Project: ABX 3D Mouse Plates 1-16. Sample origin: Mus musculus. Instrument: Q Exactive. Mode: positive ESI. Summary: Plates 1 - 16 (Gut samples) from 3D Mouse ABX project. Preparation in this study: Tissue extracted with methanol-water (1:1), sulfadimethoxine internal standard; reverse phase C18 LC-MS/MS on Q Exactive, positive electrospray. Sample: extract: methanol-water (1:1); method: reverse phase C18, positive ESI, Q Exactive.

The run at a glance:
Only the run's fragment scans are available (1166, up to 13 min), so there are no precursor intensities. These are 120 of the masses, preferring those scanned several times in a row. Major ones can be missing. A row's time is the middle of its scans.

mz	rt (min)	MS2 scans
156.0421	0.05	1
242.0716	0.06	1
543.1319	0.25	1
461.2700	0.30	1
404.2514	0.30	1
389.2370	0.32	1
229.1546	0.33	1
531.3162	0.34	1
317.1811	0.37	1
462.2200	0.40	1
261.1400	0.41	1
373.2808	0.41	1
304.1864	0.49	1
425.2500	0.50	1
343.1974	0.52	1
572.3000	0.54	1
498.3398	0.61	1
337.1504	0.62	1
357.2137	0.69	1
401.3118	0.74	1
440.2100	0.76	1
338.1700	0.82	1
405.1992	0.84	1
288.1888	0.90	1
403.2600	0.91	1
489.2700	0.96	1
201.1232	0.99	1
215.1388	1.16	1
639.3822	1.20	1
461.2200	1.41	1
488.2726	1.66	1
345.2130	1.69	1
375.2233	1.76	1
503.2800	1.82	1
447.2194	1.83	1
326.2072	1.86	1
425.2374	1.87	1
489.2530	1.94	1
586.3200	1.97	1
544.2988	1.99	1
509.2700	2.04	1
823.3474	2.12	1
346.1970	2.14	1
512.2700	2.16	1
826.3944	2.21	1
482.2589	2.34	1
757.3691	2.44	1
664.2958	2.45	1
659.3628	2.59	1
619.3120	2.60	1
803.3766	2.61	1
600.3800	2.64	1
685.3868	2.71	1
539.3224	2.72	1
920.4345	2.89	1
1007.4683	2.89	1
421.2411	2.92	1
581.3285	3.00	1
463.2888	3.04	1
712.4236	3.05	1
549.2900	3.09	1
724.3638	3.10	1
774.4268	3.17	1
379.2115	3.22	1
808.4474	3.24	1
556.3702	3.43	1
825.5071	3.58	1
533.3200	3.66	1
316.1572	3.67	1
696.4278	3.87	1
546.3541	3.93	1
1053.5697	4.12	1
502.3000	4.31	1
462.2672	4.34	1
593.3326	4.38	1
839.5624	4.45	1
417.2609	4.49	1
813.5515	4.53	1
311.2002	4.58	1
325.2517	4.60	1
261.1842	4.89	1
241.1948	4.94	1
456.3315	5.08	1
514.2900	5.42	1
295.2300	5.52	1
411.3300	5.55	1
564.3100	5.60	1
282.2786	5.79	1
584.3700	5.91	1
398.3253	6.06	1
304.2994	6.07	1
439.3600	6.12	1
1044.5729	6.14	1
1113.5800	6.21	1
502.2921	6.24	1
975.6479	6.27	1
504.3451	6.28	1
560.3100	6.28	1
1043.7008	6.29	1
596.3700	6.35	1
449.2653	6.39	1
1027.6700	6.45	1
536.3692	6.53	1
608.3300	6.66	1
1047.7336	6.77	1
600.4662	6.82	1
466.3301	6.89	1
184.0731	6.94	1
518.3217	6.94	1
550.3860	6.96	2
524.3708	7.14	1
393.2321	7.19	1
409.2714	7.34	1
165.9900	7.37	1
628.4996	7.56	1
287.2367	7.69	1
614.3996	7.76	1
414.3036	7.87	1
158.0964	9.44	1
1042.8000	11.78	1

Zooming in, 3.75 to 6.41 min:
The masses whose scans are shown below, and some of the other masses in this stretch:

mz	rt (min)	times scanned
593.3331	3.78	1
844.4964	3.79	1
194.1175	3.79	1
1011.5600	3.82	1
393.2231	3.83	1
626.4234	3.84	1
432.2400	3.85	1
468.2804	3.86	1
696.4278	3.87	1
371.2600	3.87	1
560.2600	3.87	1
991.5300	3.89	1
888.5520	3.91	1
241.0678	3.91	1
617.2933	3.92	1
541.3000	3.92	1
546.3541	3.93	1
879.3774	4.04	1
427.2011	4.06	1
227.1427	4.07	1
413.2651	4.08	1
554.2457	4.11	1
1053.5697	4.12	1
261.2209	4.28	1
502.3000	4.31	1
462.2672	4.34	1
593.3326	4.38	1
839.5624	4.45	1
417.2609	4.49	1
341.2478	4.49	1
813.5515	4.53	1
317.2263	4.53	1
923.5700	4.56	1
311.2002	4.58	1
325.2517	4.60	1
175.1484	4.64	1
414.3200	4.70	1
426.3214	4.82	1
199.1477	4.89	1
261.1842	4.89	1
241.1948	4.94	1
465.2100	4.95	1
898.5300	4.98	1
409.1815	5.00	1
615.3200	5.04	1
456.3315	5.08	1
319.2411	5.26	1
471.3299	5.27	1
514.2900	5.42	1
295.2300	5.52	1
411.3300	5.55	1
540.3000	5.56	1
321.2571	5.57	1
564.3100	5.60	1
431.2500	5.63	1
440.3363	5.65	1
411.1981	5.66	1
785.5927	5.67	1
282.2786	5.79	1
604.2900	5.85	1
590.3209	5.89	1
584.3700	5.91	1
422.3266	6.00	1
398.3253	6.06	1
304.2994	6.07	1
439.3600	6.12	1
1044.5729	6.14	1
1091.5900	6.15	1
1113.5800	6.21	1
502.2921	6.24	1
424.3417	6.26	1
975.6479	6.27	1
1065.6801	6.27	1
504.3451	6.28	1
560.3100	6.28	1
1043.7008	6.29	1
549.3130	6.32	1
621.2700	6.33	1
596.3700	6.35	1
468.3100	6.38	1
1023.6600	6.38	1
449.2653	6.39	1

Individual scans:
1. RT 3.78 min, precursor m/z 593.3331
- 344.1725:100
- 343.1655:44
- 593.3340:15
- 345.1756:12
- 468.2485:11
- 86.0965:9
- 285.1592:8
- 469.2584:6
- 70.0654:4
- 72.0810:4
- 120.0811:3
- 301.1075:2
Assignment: Ion C33H45N4O6+, likely [M+H]+ of C33H44N4O6; structure open. (p = 0.74). Likely class: Tetrapyrroles and derivatives.
Peak assignments:
- 86.0965 = C5H12N+
- 285.1592 = C17H21N2O2+
- 343.1655 = C19H23N2O4+
- 344.1725 = C19H24N2O4+•
- 468.2485 = C26H34N3O5+
- 469.2584 = C28H37O6+
- 593.3340 = C33H45N4O6+ precursor
Structure candidates for C33H44N4O6 [M+H]+, most likely first:
- CCC1=C(C)C(Cc2[nH]c(C=C3N=C(CC4NC(=O)C(C)C4CC)C(C)=C3CCC(=O)O)c(CCC(=O)O)c2C)NC1=O (in silico): 0.16
- not listed: 0.84

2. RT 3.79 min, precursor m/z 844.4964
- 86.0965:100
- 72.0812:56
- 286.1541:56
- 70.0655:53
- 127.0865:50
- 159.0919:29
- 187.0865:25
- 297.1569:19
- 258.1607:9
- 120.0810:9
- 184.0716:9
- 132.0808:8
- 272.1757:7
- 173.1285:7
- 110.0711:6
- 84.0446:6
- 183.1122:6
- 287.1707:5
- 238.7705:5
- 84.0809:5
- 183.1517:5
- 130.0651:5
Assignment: Ion formula probably C41H66N9O10+. (p = 0.87). Likely class: Polypeptides. This scan alone may not settle the call.
Peak assignments:
- 70.0655 = C4H8N+
- 72.0812 = C4H10N+
- 84.0446 = C4H6NO+
- 84.0809 = C5H10N+
- 86.0965 = C5H12N+
- 110.0711 = C5H8N3+
- 120.0810 = C8H10N+
- 127.0865 = C6H11N2O+
- 130.0651 = C9H8N+
- 132.0808 = C9H10N+
- 159.0919 = C10H11N2+
- 173.1285 = C8H17N2O2+
- 183.1122 = C9H15N2O2+
- 184.0716 = C7H10N3O3+
- 187.0865 = C11H11N2O+
- 258.1607 = C15H20N3O+
- 272.1757 = C16H22N3O+
- 286.1541 = C16H20N3O2+
- 287.1707 = C12H23N4O4+

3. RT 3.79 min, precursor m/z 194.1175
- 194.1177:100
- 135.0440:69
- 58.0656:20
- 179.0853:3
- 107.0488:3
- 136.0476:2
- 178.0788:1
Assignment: Tentatively (4-carboxyphenyl)methyl-trimethylazanium, C[N+](C)(C)Cc1ccc(C(=O)O)cc1 (C11H16NO2, [M]+). (p = 0.58).
Peak assignments:
- 58.0656 = C3H8N+
- 107.0488 = C7H7O+ loss of C4H9NO
- 135.0440 = C8H7O2+ loss of C3H9N
- 194.1177 = C11H16NO2+ precursor
Structure candidates for C11H16NO2 [M]+, most likely first:
- (4-carboxyphenyl)methyl-trimethylazanium, C[N+](C)(C)Cc1ccc(C(=O)O)cc1: 0.58
- (3-carboxyphenyl)methyl-trimethylazanium, C[N+](C)(C)Cc1cccc(C(=O)O)c1: 0.06
- not listed: 0.36

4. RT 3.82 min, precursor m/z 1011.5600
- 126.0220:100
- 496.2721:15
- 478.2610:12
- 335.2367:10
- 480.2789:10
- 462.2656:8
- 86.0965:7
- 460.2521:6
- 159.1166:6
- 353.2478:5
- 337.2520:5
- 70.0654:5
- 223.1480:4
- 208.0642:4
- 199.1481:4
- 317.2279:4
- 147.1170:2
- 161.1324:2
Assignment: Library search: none. No confident formula. By mass alone: 159.1166 C12H15+, 86.0965 C5H12N+.

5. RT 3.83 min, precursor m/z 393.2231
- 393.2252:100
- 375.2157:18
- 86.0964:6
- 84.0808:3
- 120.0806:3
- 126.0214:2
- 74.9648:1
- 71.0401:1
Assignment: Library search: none. No confident formula. By mass alone: 120.0806 C8H10N+, 86.0964 C5H12N+, 84.0808 C5H10N+. Often a marker: 120.0806 (phenylalanine immonium), 86.0964 (leucine or isoleucine immonium), 84.0808 (lysine or pipecolate immonium); isomers are possible.

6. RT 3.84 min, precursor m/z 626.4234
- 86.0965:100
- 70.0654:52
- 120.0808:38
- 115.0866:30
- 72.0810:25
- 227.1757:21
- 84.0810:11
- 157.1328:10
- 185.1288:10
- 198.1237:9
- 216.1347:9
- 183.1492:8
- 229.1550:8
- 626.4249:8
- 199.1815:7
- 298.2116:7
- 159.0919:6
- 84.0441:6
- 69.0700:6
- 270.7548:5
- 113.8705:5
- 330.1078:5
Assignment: The ion is C30H56N7O7+. (p = 0.95). Likely class: Carboxylic acids and derivatives. This scan alone may not settle the call.
Peak assignments:
- 69.0700 = C5H9+
- 70.0654 = C4H8N+
- 72.0810 = C4H10N+
- 84.0441 = C4H6NO+
- 84.0810 = C5H10N+
- 86.0965 = C5H12N+
- 115.0866 = C5H11N2O+
- 120.0808 = C8H10N+
- 157.1328 = C8H17N2O+
- 159.0919 = C10H11N2+
- 183.1492 = C10H19N2O+
- 185.1288 = C9H17N2O2+
- 198.1237 = C9H16N3O2+
- 199.1815 = C11H23N2O+
- 216.1347 = C9H18N3O3+
- 227.1757 = C12H23N2O2+
- 229.1550 = C11H21N2O3+
- 298.2116 = C15H28N3O3+
- 330.1078 = C16H16N3O5+
- 626.4249 = C30H56N7O7+ precursor

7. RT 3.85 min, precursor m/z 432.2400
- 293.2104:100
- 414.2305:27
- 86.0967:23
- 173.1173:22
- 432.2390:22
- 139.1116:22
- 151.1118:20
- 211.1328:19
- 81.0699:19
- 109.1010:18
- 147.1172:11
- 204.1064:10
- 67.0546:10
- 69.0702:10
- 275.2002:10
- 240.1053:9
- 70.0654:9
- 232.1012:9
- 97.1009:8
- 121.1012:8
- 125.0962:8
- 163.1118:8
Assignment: Ion formula probably C21H38NO6S+. Another ion of the same compound would help confirm this. (p = 0.66).
Peak assignments:
- 67.0546 = C5H7+
- 69.0702 = C5H9+
- 70.0654 = C4H8N+
- 81.0699 = C6H9+
- 86.0967 = C5H12N+
- 97.1009 = C7H13+
- 109.1010 = C8H13+
- 121.1012 = C9H13+
- 125.0962 = C8H13O+
- 139.1116 = C9H15O+
- 147.1172 = C11H15+
- 151.1118 = C10H15O+
- 163.1118 = C11H15O+
- 173.1173 = C9H17O3+
- 211.1328 = C12H19O3+
- 232.1012 = C10H18NO3S+
- 240.1053 = C12H18NO2S+
- 275.2002 = C18H27O2+
- 293.2104 = C18H29O3+
- 414.2305 = C21H36NO5S+ loss of H2O
- 432.2390 = C21H38NO6S+ precursor

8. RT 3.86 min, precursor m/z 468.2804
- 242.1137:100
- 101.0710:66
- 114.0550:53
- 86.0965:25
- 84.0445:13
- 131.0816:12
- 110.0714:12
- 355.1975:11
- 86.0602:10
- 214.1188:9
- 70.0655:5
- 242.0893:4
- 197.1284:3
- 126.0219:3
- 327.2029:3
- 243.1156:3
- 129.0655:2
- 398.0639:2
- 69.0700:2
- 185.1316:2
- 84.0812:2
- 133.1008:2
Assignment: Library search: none. No confident formula. By mass alone: 131.0816 C5H11N2O2+, 114.0550 C5H8NO2+, 110.0714 C5H8N3+, 101.0710 C4H9N2O+, 86.0965 C5H12N+, 86.0602 C4H8NO+, 84.0445 C4H6NO+. Often a marker: 86.0965 (leucine or isoleucine immonium); isomers are possible.

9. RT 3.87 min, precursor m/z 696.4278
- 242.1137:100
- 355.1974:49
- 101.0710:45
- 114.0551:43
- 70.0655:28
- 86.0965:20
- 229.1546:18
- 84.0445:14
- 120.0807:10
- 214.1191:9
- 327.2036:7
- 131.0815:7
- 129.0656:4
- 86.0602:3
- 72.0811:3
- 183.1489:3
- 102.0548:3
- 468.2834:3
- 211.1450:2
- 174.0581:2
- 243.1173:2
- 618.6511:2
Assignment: Ion formula probably C33H58N7O9+. (p = 0.69).
Peak assignments:
- 70.0655 = C4H8N+
- 84.0445 = C4H6NO+
- 86.0965 = C5H12N+
- 101.0710 = C4H9N2O+
- 114.0551 = C5H8NO2+
- 120.0807 = C8H10N+
- 131.0815 = C5H11N2O2+
- 214.1191 = C9H16N3O3+
- 229.1546 = C11H21N2O3+
- 242.1137 = C10H16N3O4+
- 327.2036 = C15H27N4O4+

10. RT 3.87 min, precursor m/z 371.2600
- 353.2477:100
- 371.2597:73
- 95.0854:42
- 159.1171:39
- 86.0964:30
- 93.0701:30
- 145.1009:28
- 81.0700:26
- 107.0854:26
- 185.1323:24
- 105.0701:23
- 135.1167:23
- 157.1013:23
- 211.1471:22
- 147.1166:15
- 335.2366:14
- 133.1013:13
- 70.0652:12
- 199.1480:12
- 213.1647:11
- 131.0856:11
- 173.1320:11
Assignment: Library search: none. No confident formula. By mass alone: 159.1171 C12H15+, 157.1013 C12H13+, 147.1166 C11H15+, 145.1009 C11H13+, 135.1167 C10H15+, 133.1013 C10H13+, 131.0856 C10H11+, 107.0854 C8H11+, 105.0701 C8H9+, 95.0854 C7H11+, 93.0701 C7H9+, 86.0964 C5H12N+, 81.0700 C6H9+, 70.0652 C4H8N+. Often a marker: 86.0964 (leucine or isoleucine immonium); isomers are possible.

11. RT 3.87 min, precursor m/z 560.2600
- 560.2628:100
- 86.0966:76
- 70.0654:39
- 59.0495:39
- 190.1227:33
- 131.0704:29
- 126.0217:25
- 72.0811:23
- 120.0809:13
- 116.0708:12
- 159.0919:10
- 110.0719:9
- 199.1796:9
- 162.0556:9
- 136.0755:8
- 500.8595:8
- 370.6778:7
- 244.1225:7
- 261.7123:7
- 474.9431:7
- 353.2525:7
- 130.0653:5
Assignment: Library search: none. Candidate ion formulas, none certain: C28H38N3O9+ 0.15. By mass alone: 159.0919 C10H11N2+, 136.0755 C8H10NO+, 131.0704 C6H11O3+, 130.0653 C9H8N+, 120.0809 C8H10N+, 116.0708 C5H10NO2+, 86.0966 C5H12N+, 72.0811 C4H10N+, 70.0654 C4H8N+, 59.0495 C3H7O+. Often a marker: 120.0809 (phenylalanine immonium), 86.0966 (leucine or isoleucine immonium), 70.0654 (proline immonium); isomers are possible.

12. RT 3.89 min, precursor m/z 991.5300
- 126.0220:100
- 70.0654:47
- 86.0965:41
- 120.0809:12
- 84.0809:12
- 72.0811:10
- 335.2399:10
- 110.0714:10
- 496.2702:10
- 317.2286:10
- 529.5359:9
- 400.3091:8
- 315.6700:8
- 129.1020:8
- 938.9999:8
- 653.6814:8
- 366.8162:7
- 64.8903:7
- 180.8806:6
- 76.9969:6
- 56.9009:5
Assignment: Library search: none. No confident formula. By mass alone: 120.0809 C8H10N+, 110.0714 C5H8N3+, 86.0965 C5H12N+, 84.0809 C5H10N+, 72.0811 C4H10N+, 70.0654 C4H8N+. Often a marker: 86.0965 (leucine or isoleucine immonium), 70.0654 (proline immonium); isomers are possible.

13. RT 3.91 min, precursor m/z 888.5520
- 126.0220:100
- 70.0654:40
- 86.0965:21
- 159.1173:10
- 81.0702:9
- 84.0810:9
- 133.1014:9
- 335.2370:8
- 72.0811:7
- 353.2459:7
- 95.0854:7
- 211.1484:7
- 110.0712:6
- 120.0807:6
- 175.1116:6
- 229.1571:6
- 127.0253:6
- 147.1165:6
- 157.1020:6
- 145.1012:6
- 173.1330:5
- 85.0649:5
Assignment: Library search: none. No confident formula. By mass alone: 173.1330 C13H17+, 159.1173 C12H15+, 147.1165 C11H15+, 145.1012 C11H13+, 133.1014 C10H13+, 120.0807 C8H10N+, 110.0712 C5H8N3+, 95.0854 C7H11+, 86.0965 C5H12N+, 85.0649 C5H9O+, 84.0810 C5H10N+, 81.0702 C6H9+, 72.0811 C4H10N+, 70.0654 C4H8N+. Often a marker: 86.0965 (leucine or isoleucine immonium), 70.0654 (proline immonium); isomers are possible.

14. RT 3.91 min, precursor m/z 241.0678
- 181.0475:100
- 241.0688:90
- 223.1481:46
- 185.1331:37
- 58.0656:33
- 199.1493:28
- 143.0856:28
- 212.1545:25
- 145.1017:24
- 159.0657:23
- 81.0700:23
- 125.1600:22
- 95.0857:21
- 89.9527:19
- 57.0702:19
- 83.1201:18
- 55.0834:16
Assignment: The ion is C9H14NaO6+. This scan alone may not settle the call.

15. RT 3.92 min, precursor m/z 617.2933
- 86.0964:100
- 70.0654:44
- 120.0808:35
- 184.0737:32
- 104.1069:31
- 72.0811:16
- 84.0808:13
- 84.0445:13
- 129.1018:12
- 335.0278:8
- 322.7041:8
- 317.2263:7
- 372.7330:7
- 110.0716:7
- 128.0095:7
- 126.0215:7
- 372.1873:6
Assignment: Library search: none. No confident formula. By mass alone: 120.0808 C8H10N+, 104.1069 C5H14NO+, 86.0964 C5H12N+, 84.0808 C5H10N+, 84.0445 C4H6NO+, 72.0811 C4H10N+, 70.0654 C4H8N+. Often a marker: 120.0808 (phenylalanine immonium), 104.1069 (choline), 70.0654 (proline immonium); isomers are possible.

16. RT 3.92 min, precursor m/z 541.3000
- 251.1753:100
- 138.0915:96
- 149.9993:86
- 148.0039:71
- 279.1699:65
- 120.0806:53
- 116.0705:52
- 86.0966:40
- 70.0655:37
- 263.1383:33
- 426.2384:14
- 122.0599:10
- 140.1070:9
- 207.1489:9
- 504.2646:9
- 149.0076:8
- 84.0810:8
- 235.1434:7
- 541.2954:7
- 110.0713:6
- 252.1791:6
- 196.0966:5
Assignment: Ion C29H41N4O6+, likely [M+H]+ of C29H40N4O6; structure open. (p = 0.71).
Peak assignments:
- 70.0655 = C4H8N+
- 84.0810 = C5H10N+
- 86.0966 = C5H12N+
- 110.0713 = C5H8N3+
- 116.0705 = C5H10NO2+
- 120.0806 = C8H10N+
- 122.0599 = C7H8NO+
- 138.0915 = C8H12NO+
- 140.1070 = C8H14NO+
- 196.0966 = C10H14NO3+
- 207.1489 = C12H19N2O+
- 235.1434 = C13H19N2O2+
- 251.1753 = C14H23N2O2+
- 263.1383 = C14H19N2O3+
- 279.1699 = C15H23N2O3+
- 426.2384 = C24H32N3O4+

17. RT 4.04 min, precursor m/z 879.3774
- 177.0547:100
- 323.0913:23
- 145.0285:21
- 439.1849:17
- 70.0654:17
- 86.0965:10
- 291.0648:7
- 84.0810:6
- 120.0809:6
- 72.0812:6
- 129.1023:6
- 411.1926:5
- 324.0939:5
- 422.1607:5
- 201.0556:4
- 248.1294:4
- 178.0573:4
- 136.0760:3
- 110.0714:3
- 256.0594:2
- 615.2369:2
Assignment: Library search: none. No confident formula. By mass alone: 120.0809 C8H10N+, 86.0965 C5H12N+, 84.0810 C5H10N+, 72.0812 C4H10N+, 70.0654 C4H8N+. Often a marker: 70.0654 (proline immonium); isomers are possible.

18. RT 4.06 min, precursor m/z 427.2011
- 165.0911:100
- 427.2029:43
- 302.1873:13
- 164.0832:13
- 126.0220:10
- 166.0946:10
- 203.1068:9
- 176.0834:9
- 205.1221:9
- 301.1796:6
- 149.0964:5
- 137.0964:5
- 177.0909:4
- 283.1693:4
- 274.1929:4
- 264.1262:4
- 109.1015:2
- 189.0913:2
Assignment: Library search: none. Candidate ion formulas, none certain: C19H31N4O5S+ 0.10.

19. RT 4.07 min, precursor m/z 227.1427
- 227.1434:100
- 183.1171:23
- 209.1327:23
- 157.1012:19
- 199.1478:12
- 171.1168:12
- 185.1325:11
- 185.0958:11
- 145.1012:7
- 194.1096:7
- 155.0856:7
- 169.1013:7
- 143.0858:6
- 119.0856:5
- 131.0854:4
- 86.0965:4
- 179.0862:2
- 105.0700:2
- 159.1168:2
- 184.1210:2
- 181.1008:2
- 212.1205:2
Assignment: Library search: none. No confident formula. Losses from the precursor: H2O to 209.1327, CO to 199.1478, C2H2O to 185.1325, C3H6 to 185.0958. By mass alone: 171.1168 C13H15+, 169.1013 C13H13+, 159.1168 C12H15+, 157.1012 C12H13+, 155.0856 C12H11+, 145.1012 C11H13+, 143.0858 C11H11+, 131.0854 C10H11+, 119.0856 C9H11+, 105.0700 C8H9+.

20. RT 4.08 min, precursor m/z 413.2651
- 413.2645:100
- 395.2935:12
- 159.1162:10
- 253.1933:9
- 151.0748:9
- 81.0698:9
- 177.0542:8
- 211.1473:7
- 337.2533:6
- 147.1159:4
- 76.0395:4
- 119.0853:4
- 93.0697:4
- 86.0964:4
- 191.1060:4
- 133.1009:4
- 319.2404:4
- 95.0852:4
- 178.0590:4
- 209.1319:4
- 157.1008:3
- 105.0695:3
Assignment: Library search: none. No confident formula. By mass alone: 159.1162 C12H15+, 157.1008 C12H13+, 133.1009 C10H13+, 119.0853 C9H11+, 105.0695 C8H9+, 95.0852 C7H11+, 93.0697 C7H9+, 86.0964 C5H12N+, 81.0698 C6H9+, 76.0395 C2H6NO2+. Often a marker: 86.0964 (leucine or isoleucine immonium); isomers are possible.

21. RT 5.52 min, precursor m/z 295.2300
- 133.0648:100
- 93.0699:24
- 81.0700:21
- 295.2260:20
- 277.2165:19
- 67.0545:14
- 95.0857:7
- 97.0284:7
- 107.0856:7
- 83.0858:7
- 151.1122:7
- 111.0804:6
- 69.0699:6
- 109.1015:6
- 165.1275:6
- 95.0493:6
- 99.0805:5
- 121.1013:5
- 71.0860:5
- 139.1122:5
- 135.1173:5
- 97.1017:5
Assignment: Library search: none. No confident formula. By mass alone: 95.0857 C7H11+, 95.0493 C6H7O+, 93.0699 C7H9+, 83.0858 C6H11+, 81.0700 C6H9+, 69.0699 C5H9+, 67.0545 C5H7+.

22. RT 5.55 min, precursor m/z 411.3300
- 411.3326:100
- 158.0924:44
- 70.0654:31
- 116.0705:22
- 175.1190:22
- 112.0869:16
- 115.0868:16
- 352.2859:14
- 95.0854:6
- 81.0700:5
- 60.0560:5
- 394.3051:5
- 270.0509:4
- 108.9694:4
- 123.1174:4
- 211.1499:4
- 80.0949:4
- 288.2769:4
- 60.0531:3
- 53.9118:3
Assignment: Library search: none. No confident formula. Losses from the precursor: NH3 to 394.3051. By mass alone: 158.0924 C6H12N3O2+, 123.1174 C9H15+, 116.0705 C5H10NO2+, 115.0868 C5H11N2O+, 112.0869 C5H10N3+, 95.0854 C7H11+, 81.0700 C6H9+, 70.0654 C4H8N+. Often a marker: 70.0654 (proline immonium); isomers are possible.

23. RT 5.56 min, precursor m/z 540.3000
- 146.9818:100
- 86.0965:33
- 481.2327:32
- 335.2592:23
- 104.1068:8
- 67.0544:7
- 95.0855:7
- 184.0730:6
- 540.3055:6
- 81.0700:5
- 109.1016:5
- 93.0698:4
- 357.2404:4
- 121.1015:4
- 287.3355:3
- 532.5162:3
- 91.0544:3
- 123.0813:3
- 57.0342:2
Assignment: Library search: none. No confident formula. By mass alone: 104.1068 C5H14NO+, 95.0855 C7H11+, 86.0965 C5H12N+, 81.0700 C6H9+, 67.0544 C5H7+.

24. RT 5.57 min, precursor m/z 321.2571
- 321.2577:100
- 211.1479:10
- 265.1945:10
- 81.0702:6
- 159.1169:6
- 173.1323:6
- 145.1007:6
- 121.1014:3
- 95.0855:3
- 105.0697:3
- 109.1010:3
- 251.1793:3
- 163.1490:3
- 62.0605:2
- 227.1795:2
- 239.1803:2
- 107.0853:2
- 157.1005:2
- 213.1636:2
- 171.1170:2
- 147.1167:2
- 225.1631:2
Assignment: Ion C24H33+, likely [M+H-2H2O]+ of C24H36O2; structure open. (p = 0.75).
Peak assignments:
- 81.0702 = C6H9+
- 95.0855 = C7H11+
- 105.0697 = C8H9+
- 107.0853 = C8H11+
- 109.1010 = C8H13+
- 121.1014 = C9H13+
- 145.1007 = C11H13+
- 147.1167 = C11H15+
- 157.1005 = C12H13+
- 159.1169 = C12H15+
- 163.1490 = C12H19+
- 171.1170 = C13H15+
- 173.1323 = C13H17+
- 211.1479 = C16H19+
- 213.1636 = C16H21+
- 225.1631 = C17H21+ loss of C7H12
- 227.1795 = C17H23+ loss of C7H10
- 239.1803 = C18H23+ loss of C6H10
- 251.1793 = C19H23+ loss of C5H10
- 265.1945 = C20H25+ loss of C4H8
- 321.2577 = C24H33+ precursor
Structure candidates for C24H36O2 [M+H-2H2O]+, most likely first:
- CC12CCC(O)CC1=CC(O)C1C2CCC2(C)C(C3=CCCC3)CCC12: 0.37
- CC#CC(C)(O)C1CCC2C3CC=C4CC(O)CCC4(C)C3CCC21C: 0.06
- C=CCC1(O)CC2C3CC=C4CC(O)CCC4(C)C3CCC2(C)C1=CC: 0.04
- not listed: 0.53

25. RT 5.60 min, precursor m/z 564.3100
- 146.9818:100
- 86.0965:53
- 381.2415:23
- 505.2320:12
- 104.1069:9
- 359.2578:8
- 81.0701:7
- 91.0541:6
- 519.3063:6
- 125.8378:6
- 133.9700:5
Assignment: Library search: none. No confident formula. By mass alone: 104.1069 C5H14NO+, 91.0541 C7H7+, 86.0965 C5H12N+, 81.0701 C6H9+. Often a marker: 86.0965 (leucine or isoleucine immonium); isomers are possible.

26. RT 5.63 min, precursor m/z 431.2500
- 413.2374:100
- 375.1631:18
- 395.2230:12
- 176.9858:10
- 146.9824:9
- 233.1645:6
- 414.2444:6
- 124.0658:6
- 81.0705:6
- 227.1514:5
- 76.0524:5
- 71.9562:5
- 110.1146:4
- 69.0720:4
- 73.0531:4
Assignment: The ion is C28H32FN2O+. This scan alone may not settle the call. (p = 0.91).
Peak assignments:
- 81.0705 = C6H9+
- 233.1645 = C14H21N2O+
- 395.2230 = C28H29NO+•
- 413.2374 = C28H30FN2+ loss of H2O

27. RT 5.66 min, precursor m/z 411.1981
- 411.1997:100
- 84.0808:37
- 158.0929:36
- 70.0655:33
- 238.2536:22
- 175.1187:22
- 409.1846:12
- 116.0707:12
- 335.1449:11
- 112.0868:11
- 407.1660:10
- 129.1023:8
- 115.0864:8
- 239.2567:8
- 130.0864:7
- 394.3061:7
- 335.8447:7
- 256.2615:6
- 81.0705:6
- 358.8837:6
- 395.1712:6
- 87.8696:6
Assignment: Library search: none. Candidate ion formulas, none certain: C17H27N6O6+ 0.10. By mass alone: 130.0864 C6H12NO2+, 116.0707 C5H10NO2+, 115.0864 C5H11N2O+, 112.0868 C5H10N3+, 84.0808 C5H10N+, 81.0705 C6H9+, 70.0655 C4H8N+. Often a marker: 84.0808 (lysine or pipecolate immonium), 70.0655 (proline immonium); isomers are possible.

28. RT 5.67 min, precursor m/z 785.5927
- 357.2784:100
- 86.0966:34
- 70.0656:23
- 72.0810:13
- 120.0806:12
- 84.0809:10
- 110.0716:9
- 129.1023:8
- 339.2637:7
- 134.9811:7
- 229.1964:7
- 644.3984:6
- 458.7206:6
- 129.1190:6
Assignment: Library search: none. No confident formula. By mass alone: 120.0806 C8H10N+, 86.0966 C5H12N+, 84.0809 C5H10N+, 72.0810 C4H10N+, 70.0656 C4H8N+. Often a marker: 86.0966 (leucine or isoleucine immonium), 70.0656 (proline immonium); isomers are possible.

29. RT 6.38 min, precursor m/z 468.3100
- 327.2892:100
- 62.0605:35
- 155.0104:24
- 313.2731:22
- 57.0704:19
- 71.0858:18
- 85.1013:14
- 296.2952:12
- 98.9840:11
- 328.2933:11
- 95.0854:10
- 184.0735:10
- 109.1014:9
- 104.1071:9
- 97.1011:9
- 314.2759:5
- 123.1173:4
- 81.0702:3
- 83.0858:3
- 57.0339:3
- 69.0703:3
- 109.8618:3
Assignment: The ion is C22H47NO7P+. (p = 1.00). Likely class: Glycerophospholipids.
Peak assignments:
- 57.0704 = C4H9+
- 62.0605 = C2H8NO+
- 71.0858 = C5H11+
- 85.1013 = C6H13+
- 95.0854 = C7H11+
- 97.1011 = C7H13+
- 98.9840 = H4O4P+
- 104.1071 = C5H14NO+
- 109.1014 = C8H13+
- 155.0104 = C3H8O5P+
- 184.0735 = C5H15NO4P+
- 296.2952 = C19H38NO+
- 313.2731 = C19H37O3+
- 327.2892 = C20H39O3+

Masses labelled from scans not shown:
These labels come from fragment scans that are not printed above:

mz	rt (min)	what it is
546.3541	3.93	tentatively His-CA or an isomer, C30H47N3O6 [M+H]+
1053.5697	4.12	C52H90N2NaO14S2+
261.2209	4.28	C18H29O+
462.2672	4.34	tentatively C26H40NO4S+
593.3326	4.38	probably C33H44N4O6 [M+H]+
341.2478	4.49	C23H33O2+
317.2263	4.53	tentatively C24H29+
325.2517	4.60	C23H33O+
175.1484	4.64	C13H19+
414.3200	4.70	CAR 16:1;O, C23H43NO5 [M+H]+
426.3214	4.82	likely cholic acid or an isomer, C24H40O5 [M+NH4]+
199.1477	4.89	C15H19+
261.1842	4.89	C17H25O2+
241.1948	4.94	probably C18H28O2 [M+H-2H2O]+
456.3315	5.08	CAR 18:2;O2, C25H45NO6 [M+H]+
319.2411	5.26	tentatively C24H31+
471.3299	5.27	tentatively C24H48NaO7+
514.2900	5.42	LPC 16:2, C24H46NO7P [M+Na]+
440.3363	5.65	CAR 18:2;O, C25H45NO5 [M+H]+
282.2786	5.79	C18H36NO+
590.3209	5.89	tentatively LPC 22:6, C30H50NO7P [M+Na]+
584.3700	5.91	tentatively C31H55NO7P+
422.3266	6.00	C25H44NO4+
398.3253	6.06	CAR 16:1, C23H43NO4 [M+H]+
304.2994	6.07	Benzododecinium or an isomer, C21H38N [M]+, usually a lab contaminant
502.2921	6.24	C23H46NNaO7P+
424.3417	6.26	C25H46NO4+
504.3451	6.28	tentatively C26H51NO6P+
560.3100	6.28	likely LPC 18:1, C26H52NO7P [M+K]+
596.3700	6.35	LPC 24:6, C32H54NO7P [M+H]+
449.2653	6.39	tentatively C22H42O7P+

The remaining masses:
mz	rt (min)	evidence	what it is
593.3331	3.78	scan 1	probably C33H44N4O6 [M+H]+
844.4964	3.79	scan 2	tentatively C41H66N9O10+
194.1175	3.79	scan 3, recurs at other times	tentatively (4-carboxyphenyl)methyl-trimethylazanium, C11H16NO2 [M]+, usually a lab contaminant (perhaps background, or a peak's tail)
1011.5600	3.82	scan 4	unassigned
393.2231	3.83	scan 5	unassigned
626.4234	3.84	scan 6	probably C30H56N7O7+
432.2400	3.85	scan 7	tentatively C21H38NO6S+
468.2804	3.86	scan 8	unassigned
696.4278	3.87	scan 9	tentatively C33H58N7O9+
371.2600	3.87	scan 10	unassigned
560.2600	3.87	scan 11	unassigned
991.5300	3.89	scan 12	unassigned
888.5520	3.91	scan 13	unassigned
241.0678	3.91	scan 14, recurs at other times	probably C9H14NaO6+ (perhaps background, or a peak's tail)
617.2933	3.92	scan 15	unassigned
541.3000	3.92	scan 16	probably C29H40N4O6 [M+H]+
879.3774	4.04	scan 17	unassigned
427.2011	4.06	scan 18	unassigned
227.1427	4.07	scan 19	unassigned
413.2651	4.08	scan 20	unassigned
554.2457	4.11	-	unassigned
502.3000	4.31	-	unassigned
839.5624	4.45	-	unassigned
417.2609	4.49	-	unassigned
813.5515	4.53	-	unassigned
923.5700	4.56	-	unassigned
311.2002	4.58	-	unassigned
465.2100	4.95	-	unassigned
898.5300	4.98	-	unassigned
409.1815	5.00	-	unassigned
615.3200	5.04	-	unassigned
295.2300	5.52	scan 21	unassigned
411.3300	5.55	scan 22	unassigned
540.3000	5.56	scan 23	unassigned
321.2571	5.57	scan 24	probably C24H36O2 [M+H-2H2O]+
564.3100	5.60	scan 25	unassigned
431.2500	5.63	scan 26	probably C28H32FN2O+
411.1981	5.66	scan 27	unassigned
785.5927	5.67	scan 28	unassigned
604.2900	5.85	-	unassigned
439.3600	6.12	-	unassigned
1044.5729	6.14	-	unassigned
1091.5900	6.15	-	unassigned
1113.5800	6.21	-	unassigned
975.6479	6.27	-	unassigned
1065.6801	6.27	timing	probably [2M+Na]+ of the molecule that gives 560.3100 (likely LPC 18:1)
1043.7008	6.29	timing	probably [2M+H]+ of the molecule that gives 560.3100 (likely LPC 18:1)
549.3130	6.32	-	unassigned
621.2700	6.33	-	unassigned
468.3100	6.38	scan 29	C22H47NO7P+
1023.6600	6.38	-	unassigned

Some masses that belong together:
- At 6.28 min, 3 masses probably come from one molecule, likely LPC 18:1 (C26H52NO7P): 560.3100 [M+K]+, 1043.7008 [2M+H]+ and 1065.6801 [2M+Na]+.